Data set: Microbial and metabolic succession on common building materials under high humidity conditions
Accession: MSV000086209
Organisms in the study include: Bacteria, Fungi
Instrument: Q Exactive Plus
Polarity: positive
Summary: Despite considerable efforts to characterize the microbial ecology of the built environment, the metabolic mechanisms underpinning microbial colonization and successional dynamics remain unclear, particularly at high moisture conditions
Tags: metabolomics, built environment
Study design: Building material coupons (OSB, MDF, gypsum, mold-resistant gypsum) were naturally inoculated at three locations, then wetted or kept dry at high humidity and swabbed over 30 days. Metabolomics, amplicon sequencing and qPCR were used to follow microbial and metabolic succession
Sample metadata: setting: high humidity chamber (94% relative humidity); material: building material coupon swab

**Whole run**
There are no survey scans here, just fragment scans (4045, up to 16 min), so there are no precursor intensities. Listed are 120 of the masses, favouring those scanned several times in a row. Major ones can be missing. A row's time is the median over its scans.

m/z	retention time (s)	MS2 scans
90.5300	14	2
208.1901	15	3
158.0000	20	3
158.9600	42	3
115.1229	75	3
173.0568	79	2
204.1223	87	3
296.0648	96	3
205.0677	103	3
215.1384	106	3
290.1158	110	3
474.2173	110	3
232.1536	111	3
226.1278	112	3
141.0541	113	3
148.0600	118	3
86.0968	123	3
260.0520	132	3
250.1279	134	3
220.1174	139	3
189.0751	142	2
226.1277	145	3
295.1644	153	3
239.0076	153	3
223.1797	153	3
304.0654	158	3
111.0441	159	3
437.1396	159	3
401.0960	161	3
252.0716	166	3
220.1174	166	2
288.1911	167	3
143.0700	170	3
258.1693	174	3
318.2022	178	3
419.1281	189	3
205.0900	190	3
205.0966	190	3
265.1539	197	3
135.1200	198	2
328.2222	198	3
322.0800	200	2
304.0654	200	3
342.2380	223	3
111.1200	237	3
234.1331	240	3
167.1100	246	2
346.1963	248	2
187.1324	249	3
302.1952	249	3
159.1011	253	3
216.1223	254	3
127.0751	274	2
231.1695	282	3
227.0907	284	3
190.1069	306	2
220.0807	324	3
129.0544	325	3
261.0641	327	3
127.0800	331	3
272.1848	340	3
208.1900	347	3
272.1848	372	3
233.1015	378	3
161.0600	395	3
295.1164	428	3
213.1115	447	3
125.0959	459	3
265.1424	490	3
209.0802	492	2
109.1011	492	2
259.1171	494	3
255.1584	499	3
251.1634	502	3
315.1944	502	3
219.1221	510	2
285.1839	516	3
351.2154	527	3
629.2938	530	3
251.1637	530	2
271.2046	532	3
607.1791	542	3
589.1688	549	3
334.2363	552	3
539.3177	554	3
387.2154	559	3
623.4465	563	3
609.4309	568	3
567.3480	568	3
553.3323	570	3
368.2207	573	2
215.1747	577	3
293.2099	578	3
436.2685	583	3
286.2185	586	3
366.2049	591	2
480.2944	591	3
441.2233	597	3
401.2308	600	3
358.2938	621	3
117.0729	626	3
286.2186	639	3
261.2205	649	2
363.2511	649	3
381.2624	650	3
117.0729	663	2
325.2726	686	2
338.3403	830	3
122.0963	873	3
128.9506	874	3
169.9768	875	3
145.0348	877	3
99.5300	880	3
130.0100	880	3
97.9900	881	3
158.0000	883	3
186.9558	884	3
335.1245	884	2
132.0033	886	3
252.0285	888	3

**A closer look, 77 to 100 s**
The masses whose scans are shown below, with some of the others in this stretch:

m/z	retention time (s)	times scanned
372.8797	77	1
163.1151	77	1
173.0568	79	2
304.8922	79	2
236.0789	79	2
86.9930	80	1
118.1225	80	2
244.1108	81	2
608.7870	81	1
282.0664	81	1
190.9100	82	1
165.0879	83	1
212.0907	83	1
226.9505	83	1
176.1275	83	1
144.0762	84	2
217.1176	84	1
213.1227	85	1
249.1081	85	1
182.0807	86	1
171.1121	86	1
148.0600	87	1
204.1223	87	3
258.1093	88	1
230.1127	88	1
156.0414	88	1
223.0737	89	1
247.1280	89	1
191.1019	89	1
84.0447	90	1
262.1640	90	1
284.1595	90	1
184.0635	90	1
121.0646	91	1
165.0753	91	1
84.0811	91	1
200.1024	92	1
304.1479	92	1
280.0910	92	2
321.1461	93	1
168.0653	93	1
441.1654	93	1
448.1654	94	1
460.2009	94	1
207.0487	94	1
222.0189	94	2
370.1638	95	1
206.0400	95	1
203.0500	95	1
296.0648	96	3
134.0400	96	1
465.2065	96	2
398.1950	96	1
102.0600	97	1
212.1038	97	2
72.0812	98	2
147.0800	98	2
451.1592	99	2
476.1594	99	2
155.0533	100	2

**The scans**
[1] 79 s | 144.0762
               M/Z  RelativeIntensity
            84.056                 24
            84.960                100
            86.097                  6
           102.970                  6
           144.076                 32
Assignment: Tentative composition C5H10N3O2+. Much of the strong signal is not assigned to this ion.

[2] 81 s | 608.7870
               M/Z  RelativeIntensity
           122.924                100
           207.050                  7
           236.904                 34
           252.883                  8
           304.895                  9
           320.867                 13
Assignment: Likely inorganic or metal-containing ion.

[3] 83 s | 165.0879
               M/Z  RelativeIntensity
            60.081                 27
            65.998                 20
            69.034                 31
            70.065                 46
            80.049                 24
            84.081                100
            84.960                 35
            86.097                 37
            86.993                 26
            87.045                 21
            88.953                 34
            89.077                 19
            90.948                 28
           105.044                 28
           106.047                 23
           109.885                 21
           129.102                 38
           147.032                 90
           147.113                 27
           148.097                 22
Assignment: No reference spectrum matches. No formula scored well. Small ions: 87.045 C4H7O2+, 86.097 C5H12N+, 69.034 C4H5O+, 60.081 C3H10N+. Possible markers: 86.097 (leucine or isoleucine immonium).

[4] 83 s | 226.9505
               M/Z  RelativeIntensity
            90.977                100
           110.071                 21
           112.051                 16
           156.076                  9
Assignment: Likely salt cluster ion. This scan alone may not settle the call.

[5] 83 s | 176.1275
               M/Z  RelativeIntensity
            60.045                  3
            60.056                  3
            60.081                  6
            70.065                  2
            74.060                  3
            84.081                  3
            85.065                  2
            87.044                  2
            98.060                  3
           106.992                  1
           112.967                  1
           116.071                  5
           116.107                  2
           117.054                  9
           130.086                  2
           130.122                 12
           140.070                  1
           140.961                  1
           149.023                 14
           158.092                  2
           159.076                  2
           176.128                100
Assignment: Likely formula C8H17NO3 ([M+H]+, ion C8H18NO3+).
Peaks:
- 176.128 C8H18NO3+ (precursor)
- 130.122 C7H16NO+
- 130.086 C6H12NO2+
- 117.054 C5H9O3+
- 116.107 C6H14NO+
- 116.071 C5H10NO2+
- 98.060 C5H8NO+
- 87.044 C4H7O2+
- 85.065 C5H9O+
- 84.081 C5H10N+
- 74.060 C3H8NO+
- 70.065 C4H8N+
- 60.081 C3H10N+
- 60.045 C2H6NO+

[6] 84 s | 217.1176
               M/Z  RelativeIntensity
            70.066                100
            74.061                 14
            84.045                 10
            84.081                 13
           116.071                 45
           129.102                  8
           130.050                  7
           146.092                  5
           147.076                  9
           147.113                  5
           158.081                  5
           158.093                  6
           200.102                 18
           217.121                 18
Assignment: Likely formula C9H16N2O4 ([M+H]+, ion C9H17N2O4+). Likely class: Carboxylic acids and derivatives.
Peaks:
- 217.121 C9H17N2O4+ (precursor)
- 158.081 C7H12NO3+
- 147.113 C6H15N2O2+
- 147.076 C5H11N2O3+
- 130.050 C5H8NO3+
- 129.102 C6H13N2O+
- 116.071 C5H10NO2+
- 84.081 C5H10N+
- 84.045 C4H6NO+
- 74.061 C3H8NO+
- 70.066 C4H8N+

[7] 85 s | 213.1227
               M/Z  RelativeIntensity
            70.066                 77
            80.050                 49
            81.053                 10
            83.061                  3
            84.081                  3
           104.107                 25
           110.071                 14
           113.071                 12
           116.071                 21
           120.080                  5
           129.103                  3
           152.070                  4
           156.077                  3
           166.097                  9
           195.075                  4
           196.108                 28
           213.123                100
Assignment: Likely formula C10H16N2O3 ([M+H]+, ion C10H17N2O3+). Likely class: Carboxylic acids and derivatives.
Structure candidates for C10H16N2O3 [M+H]+, most likely first:
- 0.39 Pro-Pro, O=C(O)C1CCCN1C(=O)C1CCCN1
- 0.61 not listed
Peaks:
- 213.123 C10H17N2O3+ (precursor)
- 129.103 C6H13N2O+
- 120.080 C8H10N+
- 116.071 C5H10NO2+
- 113.071 C5H9N2O+
- 104.107 C5H14NO+
- 84.081 C5H10N+
- 83.061 C4H7N2+
- 80.050 C5H6N+
- 70.066 C4H8N+

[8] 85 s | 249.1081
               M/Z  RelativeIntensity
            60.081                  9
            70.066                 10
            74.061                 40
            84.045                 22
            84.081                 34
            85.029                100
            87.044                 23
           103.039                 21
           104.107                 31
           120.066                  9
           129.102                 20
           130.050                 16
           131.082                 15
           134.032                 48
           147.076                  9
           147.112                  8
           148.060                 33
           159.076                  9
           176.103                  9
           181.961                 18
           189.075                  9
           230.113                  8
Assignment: Likely formula C9H16N2O6 ([M+H]+, ion C9H17N2O6+). Likely class: Carboxylic acids and derivatives.
Peaks:
- 189.075 C8H13O5+
- 159.076 C6H11N2O3+
- 148.060 C5H10NO4+
- 147.112 C6H15N2O2+
- 147.076 C5H11N2O3+
- 131.082 C5H11N2O2+
- 130.050 C5H8NO3+
- 129.102 C6H13N2O+
- 120.066 C4H10NO3+
- 104.107 C5H14NO+
- 103.039 C4H7O3+
- 87.044 C4H7O2+
- 85.029 C4H5O2+
- 84.081 C5H10N+
- 84.045 C4H6NO+
- 74.061 C3H8NO+
- 70.066 C4H8N+
- 60.081 C3H10N+

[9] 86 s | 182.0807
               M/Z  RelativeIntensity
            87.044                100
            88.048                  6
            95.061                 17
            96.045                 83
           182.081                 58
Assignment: The ion is C9H12NO3+.
Structure candidates for C9H11NO3 [M+H]+, most likely first:
- 0.06 4-(4-oxo-1-pyridinyl)butanoic acid, O=C(O)CCCn1ccc(=O)cc1
- 0.04 4-(2-oxo-1-pyridinyl)butanoic acid, O=C(O)CCCn1ccccc1=O
- 0.04 O=C([O-])CCC[n+]1cccc(O)c1 (in silico)
- 0.86 not listed
Peaks:
- 182.081 C9H12NO3+ (precursor)
- 96.045 C5H6NO+
- 87.044 C4H7O2+

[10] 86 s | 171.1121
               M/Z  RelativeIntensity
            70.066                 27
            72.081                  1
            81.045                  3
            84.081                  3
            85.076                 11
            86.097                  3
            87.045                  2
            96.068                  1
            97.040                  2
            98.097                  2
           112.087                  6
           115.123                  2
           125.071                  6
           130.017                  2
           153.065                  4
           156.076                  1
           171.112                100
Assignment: Likely formula C8H14N2O2 ([M+H]+, ion C8H15N2O2+).
Peaks:
- 171.112 C8H15N2O2+ (precursor)
- 125.071 C6H9N2O+
- 115.123 C6H15N2+
- 98.097 C6H12N+
- 97.040 C4H5N2O+
- 87.045 C4H7O2+
- 86.097 C5H12N+
- 85.076 C4H9N2+
- 84.081 C5H10N+
- 81.045 C4H5N2+
- 72.081 C4H10N+
- 70.066 C4H8N+

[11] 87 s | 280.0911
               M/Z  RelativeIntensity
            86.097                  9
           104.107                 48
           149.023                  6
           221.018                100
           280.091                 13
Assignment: Best structure, with high confidence: Glycero-3-phosphocholine, C[N+](C)(C)CCOP(=O)([O-])OCC(O)CO (C8H20NO6P, [M+Na]+). Likely class: Glycerophospholipids.
Structure candidates for C8H20NO6P [M+Na]+, most likely first:
- 0.98 Glycero-3-phosphocholine, C[N+](C)(C)CCOP(=O)([O-])OCC(O)CO
- 0.02 not listed
Peaks:
- 280.091 C8H20NNaO6P+ (precursor)
- 221.018 C5H11NaO6P+ (*CCOP(=O)([O-])OCC(O)CO)
- 104.107 C5H14NO+ choline
- 86.097 C5H12N+

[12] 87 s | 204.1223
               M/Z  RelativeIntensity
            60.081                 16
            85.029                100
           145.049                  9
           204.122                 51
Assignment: [M]+, C9H18NO4, CC(=O)OC(CC(=O)O)C[N+](C)(C)C, Acetylcarnitine [level 2].
Peaks:
- 204.122 C9H18NO4+ (precursor)
- 145.049 C6H9O4+ (*CC(CC(=O)O)OC(C)=O)
- 85.029 C4H5O2+ acylcarnitine marker
- 60.081 C3H10N+ protonated trimethylamine

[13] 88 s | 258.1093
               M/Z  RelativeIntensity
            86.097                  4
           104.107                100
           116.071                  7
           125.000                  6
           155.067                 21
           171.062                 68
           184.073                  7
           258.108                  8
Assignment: Elutes with scan 11, and the two masses fit one molecule, C8H20NO6P, as [M+Na]+ there and [M+H]+ here. That would make the ion C8H21NO6P+.
Peaks:
- 258.108 C8H21NO6P+ (precursor)
- 184.073 C5H15NO4P+
- 125.000 C2H6O4P+
- 116.071 C5H10NO2+
- 104.107 C5H14NO+
- 86.097 C5H12N+

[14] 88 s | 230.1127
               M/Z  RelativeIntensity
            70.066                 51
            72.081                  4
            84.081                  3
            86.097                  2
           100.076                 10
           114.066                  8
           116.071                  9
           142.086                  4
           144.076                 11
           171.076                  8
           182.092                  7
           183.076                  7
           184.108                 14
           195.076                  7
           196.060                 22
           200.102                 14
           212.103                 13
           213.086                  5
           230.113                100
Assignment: Likely formula C9H15N3O4 ([M+H]+, ion C9H16N3O4+).
Peaks:
- 230.113 C9H16N3O4+ (precursor)
- 213.086 C9H13N2O4+
- 212.103 C9H14N3O3+
- 200.102 C8H14N3O3+
- 195.076 C9H11N2O3+
- 184.108 C8H14N3O2+
- 183.076 C8H11N2O3+
- 182.092 C8H12N3O2+
- 171.076 C7H11N2O3+
- 144.076 C5H10N3O2+
- 142.086 C7H12NO2+
- 116.071 C5H10NO2+
- 114.066 C4H8N3O+
- 100.076 C5H10NO+
- 86.097 C5H12N+
- 84.081 C5H10N+
- 72.081 C4H10N+
- 70.066 C4H8N+

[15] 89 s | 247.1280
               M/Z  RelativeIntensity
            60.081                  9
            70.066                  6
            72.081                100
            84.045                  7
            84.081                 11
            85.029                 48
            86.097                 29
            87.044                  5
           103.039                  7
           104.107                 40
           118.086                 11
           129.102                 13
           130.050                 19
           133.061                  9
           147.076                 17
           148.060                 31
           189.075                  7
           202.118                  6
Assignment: Likely formula C10H18N2O5 ([M+H]+, ion C10H19N2O5+). Likely class: Carboxylic acids and derivatives.
Peaks:
- 189.075 C8H13O5+
- 148.060 C5H10NO4+
- 147.076 C5H11N2O3+
- 133.061 C4H9N2O3+
- 130.050 C5H8NO3+
- 129.102 C6H13N2O+
- 118.086 C5H12NO2+
- 104.107 C5H14NO+
- 103.039 C4H7O3+
- 87.044 C4H7O2+
- 86.097 C5H12N+
- 85.029 C4H5O2+
- 84.081 C5H10N+
- 84.045 C4H6NO+
- 72.081 C4H10N+
- 70.066 C4H8N+
- 60.081 C3H10N+

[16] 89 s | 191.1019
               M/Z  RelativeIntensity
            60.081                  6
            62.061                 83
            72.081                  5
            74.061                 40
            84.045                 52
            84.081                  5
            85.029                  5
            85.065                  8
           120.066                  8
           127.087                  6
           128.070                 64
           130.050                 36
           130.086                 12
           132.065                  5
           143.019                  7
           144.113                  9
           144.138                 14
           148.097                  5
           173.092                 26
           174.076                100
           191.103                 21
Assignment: Likely formula C7H14N2O4 ([M+H]+, ion C7H15N2O4+).
Peaks:
- 191.103 C7H15N2O4+ (precursor)
- 174.076 C7H12NO4+
- 173.092 C7H13N2O3+
- 148.097 C6H14NO3+
- 132.065 C5H10NO3+
- 130.086 C6H12NO2+
- 130.050 C5H8NO3+
- 128.070 C6H10NO2+
- 127.087 C6H11N2O+
- 120.066 C4H10NO3+
- 85.065 C5H9O+
- 85.029 C4H5O2+
- 84.081 C5H10N+
- 84.045 C4H6NO+
- 74.061 C3H8NO+
- 72.081 C4H10N+
- 62.061 C2H8NO+
- 60.081 C3H10N+

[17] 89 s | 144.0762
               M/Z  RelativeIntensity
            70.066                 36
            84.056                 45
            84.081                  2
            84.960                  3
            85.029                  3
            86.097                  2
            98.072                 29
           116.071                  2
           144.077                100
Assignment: The ion is C5H10N3O2+.
Peaks:
- 144.077 C5H10N3O2+ (precursor)
- 98.072 C4H8N3+
- 85.029 C4H5O2+
- 84.056 C3H6N3+
- 70.066 C4H8N+

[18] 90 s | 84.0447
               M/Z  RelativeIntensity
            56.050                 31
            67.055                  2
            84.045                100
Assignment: The ion is C4H6NO+. May be an in-source fragment.
Peaks:
- 84.045 C4H6NO+ (precursor)
- 56.050 C3H6N+

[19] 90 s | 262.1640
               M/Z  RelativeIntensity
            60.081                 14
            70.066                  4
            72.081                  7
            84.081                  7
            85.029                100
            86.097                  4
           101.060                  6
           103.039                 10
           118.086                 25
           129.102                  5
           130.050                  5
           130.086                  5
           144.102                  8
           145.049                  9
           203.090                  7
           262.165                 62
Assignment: Lipid: CAR 5:0;O (C12H23NO5, [M+H]+).
Peaks:
- 262.165 C12H24NO5+ (precursor)
- 145.049 C6H9O4+
- 144.102 C7H14NO2+
- 130.086 C6H12NO2+
- 130.050 C5H8NO3+
- 118.086 C5H12NO2+
- 103.039 C4H7O3+
- 101.060 C5H9O2+
- 86.097 C5H12N+
- 85.029 C4H5O2+
- 84.081 C5H10N+
- 72.081 C4H10N+
- 70.066 C4H8N+
- 60.081 C3H10N+

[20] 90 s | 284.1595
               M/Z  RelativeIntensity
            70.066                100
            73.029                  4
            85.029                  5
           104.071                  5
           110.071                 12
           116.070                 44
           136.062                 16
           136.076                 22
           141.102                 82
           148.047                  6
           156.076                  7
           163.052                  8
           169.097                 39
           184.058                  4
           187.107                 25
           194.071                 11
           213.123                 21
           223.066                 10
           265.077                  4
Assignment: [M+H]+ of C13H21N3O4; a weak lead is Pro-Ala-Pro, CC(NC(=O)C1CCCN1)C(=O)N1CCCC1C(=O)O or something close to it.
Peaks:
- 213.123 C10H17N2O3+
- 187.107 C8H15N2O3+
- 169.097 C8H13N2O2+
- 156.076 C6H10N3O2+
- 141.102 C7H13N2O+
- 136.076 C8H10NO+
- 116.070 C5H10NO2+
- 110.071 C5H8N3+
- 104.071 C4H10NO2+
- 85.029 C4H5O2+
- 73.029 C3H5O2+
- 70.066 C4H8N+

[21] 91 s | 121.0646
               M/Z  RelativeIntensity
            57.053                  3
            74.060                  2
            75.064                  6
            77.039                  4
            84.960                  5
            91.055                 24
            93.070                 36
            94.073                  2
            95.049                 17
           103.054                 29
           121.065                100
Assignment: The ion is C8H9O+.
Peaks:
- 121.065 C8H9O+ (precursor)
- 103.054 C8H7+
- 95.049 C6H7O+
- 93.070 C7H9+
- 91.055 C7H7+
- 77.039 C6H5+

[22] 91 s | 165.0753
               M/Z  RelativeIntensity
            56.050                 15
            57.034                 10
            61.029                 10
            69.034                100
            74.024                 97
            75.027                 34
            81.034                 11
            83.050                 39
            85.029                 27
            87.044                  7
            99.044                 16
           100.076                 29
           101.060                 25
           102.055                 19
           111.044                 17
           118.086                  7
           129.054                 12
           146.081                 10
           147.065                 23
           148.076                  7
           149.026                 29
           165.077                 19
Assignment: Likely formula C6H12O5 ([M+H]+, ion C6H13O5+).
Structure candidates for C6H12O5 [M+H]+, most likely first:
- 0.12 2-[(1R)-1,2-dihydroxyethyl]oxolane-3,4-diol, OCC(O)C1OCC(O)C1O
- 0.06 1,5-anhydro-glucitol, OCC1OCC(O)C(O)C1O
- 0.04 6-(hydroxymethyl)oxane-2,3,5-triol, OCC1OC(O)C(O)CC1O
- 0.03 Arabino-2-deoxyhexose, OCC1OC(O)CC(O)C1O
- 0.75 not listed
Peaks:
- 165.077 C6H13O5+ (precursor)
- 147.065 C6H11O4+
- 129.054 C6H9O3+
- 111.044 C6H7O2+
- 101.060 C5H9O2+
- 99.044 C5H7O2+
- 87.044 C4H7O2+
- 85.029 C4H5O2+
- 83.050 C5H7O+
- 81.034 C5H5O+
- 69.034 C4H5O+
- 61.029 C2H5O2+
- 57.034 C3H5O+

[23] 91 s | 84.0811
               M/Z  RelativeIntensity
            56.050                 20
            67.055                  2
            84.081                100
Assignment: The ion is C5H10N+.
Structure candidates, most likely first:
- 0.26 Prolinol, OCC1CCCN1 as [M+H-H2O]+
- 0.10 piperidin-3-ol, OC1CCCNC1 as [M+H-H2O]+
- 0.05 Tetrahydropyridine, C1=CNCCC1 as [M+H]+
- 0.59 not listed
Peaks:
- 84.081 C5H10N+ (precursor)
- 67.055 C5H7+
- 56.050 C3H6N+

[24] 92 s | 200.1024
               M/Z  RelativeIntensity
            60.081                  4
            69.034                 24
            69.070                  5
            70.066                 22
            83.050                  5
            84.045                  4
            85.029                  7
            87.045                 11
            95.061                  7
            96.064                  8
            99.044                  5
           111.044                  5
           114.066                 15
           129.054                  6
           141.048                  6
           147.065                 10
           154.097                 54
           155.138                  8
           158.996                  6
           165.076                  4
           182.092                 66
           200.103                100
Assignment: The ion is C8H14N3O3+.
Peaks:
- 200.103 C8H14N3O3+ (precursor)
- 182.092 C8H12N3O2+
- 154.097 C7H12N3O+
- 129.054 C6H9O3+
- 114.066 C4H8N3O+
- 111.044 C6H7O2+
- 99.044 C5H7O2+
- 95.061 C5H7N2+
- 87.045 C4H7O2+
- 85.029 C4H5O2+
- 84.045 C4H6NO+
- 83.050 C5H7O+
- 70.066 C4H8N+
- 69.070 C5H9+
- 69.034 C4H5O+
- 60.081 C3H10N+

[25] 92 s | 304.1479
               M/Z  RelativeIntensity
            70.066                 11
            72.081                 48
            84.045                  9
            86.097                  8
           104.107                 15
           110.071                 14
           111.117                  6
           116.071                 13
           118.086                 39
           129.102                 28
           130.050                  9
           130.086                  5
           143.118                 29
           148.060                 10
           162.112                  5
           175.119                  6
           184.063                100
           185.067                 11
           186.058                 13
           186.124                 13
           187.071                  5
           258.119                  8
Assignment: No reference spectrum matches. No formula scored well. Small ions: 130.086 C6H12NO2+, 118.086 C5H12NO2+, 116.071 C5H10NO2+, 111.117 C8H15+, 110.071 C5H8N3+, 104.107 C5H14NO+, 86.097 C5H12N+, 84.045 C4H6NO+, 72.081 C4H10N+, 70.066 C4H8N+. Possible markers: 104.107 (choline).

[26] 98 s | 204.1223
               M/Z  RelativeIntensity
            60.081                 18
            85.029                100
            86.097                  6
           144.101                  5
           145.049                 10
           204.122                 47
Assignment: C9H18NO4, seen as [M]+. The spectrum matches Acetylcarnitine, CC(=O)OC(CC(=O)O)C[N+](C)(C)C (MSI level 2). Lipid shorthand: CAR 2:0.
Peaks:
- 204.122 C9H18NO4+ (precursor)
- 145.049 C6H9O4+ (*CC(CC(=O)O)OC(C)=O)
- 144.101 C7H14NO2+
- 85.029 C4H5O2+ acylcarnitine marker
- 60.081 C3H10N+ protonated trimethylamine

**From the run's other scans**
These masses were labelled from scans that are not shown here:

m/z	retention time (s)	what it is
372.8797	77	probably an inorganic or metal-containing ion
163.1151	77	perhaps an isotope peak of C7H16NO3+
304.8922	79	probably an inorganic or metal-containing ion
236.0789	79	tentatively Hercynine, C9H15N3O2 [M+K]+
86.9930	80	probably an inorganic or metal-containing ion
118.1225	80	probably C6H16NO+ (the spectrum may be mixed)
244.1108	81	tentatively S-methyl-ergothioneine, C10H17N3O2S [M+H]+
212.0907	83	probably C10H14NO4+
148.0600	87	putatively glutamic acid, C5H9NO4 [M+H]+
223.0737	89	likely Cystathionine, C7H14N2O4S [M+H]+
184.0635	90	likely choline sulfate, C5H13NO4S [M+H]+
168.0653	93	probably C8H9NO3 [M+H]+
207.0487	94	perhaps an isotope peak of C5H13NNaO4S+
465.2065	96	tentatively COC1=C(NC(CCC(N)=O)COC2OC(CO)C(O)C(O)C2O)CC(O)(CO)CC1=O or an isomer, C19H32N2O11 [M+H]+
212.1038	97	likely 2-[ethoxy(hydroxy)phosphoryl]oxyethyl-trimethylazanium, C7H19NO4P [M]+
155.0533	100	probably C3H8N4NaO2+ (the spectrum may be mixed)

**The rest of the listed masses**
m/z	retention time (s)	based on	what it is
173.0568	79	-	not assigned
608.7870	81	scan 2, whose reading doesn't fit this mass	not assigned
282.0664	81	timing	probably [M+K]+ of the molecule that gives 244.1108 (tentatively S-methyl-ergothioneine)
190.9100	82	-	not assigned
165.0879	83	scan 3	not assigned
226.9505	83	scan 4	probably a salt cluster ion
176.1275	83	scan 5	probably C8H17NO3 [M+H]+
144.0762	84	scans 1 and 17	tentatively C5H10N3O2+ (the spectrum may be mixed)
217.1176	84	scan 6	probably C9H16N2O4 [M+H]+
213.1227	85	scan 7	probably C10H16N2O3 [M+H]+
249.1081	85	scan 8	probably C9H16N2O6 [M+H]+
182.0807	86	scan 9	C9H12NO3+
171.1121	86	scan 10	probably C8H14N2O2 [M+H]+
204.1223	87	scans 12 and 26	putatively Acetylcarnitine, C9H18NO4 [M]+
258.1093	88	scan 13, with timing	probably [M+H]+ of the molecule that gives 280.0910 (Glycero-3-phosphocholine)
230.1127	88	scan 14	probably C9H15N3O4 [M+H]+
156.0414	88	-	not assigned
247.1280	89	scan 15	probably C10H18N2O5 [M+H]+
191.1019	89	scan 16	probably C7H14N2O4 [M+H]+
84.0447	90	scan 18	C4H6NO+
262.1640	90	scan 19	CAR 5:0;O, C12H23NO5 [M+H]+
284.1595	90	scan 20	tentatively Pro-Ala-Pro or an isomer, C13H21N3O4 [M+H]+
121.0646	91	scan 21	C8H9O+
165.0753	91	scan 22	probably C6H12O5 [M+H]+
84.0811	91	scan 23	C5H10N+
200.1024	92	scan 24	C8H14N3O3+
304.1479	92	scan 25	not assigned
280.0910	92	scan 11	Glycero-3-phosphocholine, C8H20NO6P [M+Na]+
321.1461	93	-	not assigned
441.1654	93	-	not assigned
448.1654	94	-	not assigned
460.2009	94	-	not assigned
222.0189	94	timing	probably [M+K]+ of the molecule that gives 184.0635 (likely choline sulfate)
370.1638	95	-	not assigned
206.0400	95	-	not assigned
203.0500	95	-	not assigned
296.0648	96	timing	probably [M+K]+ of the molecule that gives 280.0910 (Glycero-3-phosphocholine)
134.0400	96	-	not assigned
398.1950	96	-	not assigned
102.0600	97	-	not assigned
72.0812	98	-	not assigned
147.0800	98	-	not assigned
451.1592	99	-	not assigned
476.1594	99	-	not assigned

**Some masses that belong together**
- At 81 s, 2 masses probably come from one molecule, tentatively S-methyl-ergothioneine (C10H17N3O2S): 244.1108 [M+H]+ and 282.0664 [M+K]+.
- At 90 s, 2 masses probably come from one molecule, likely choline sulfate (C5H13NO4S): 184.0635 [M+H]+ and 222.0189 [M+K]+.
- At 92 s, 3 masses probably come from one molecule, Glycero-3-phosphocholine (C8H20NO6P): 280.0910 [M+Na]+, 258.1093 [M+H]+ and 296.0648 [M+K]+.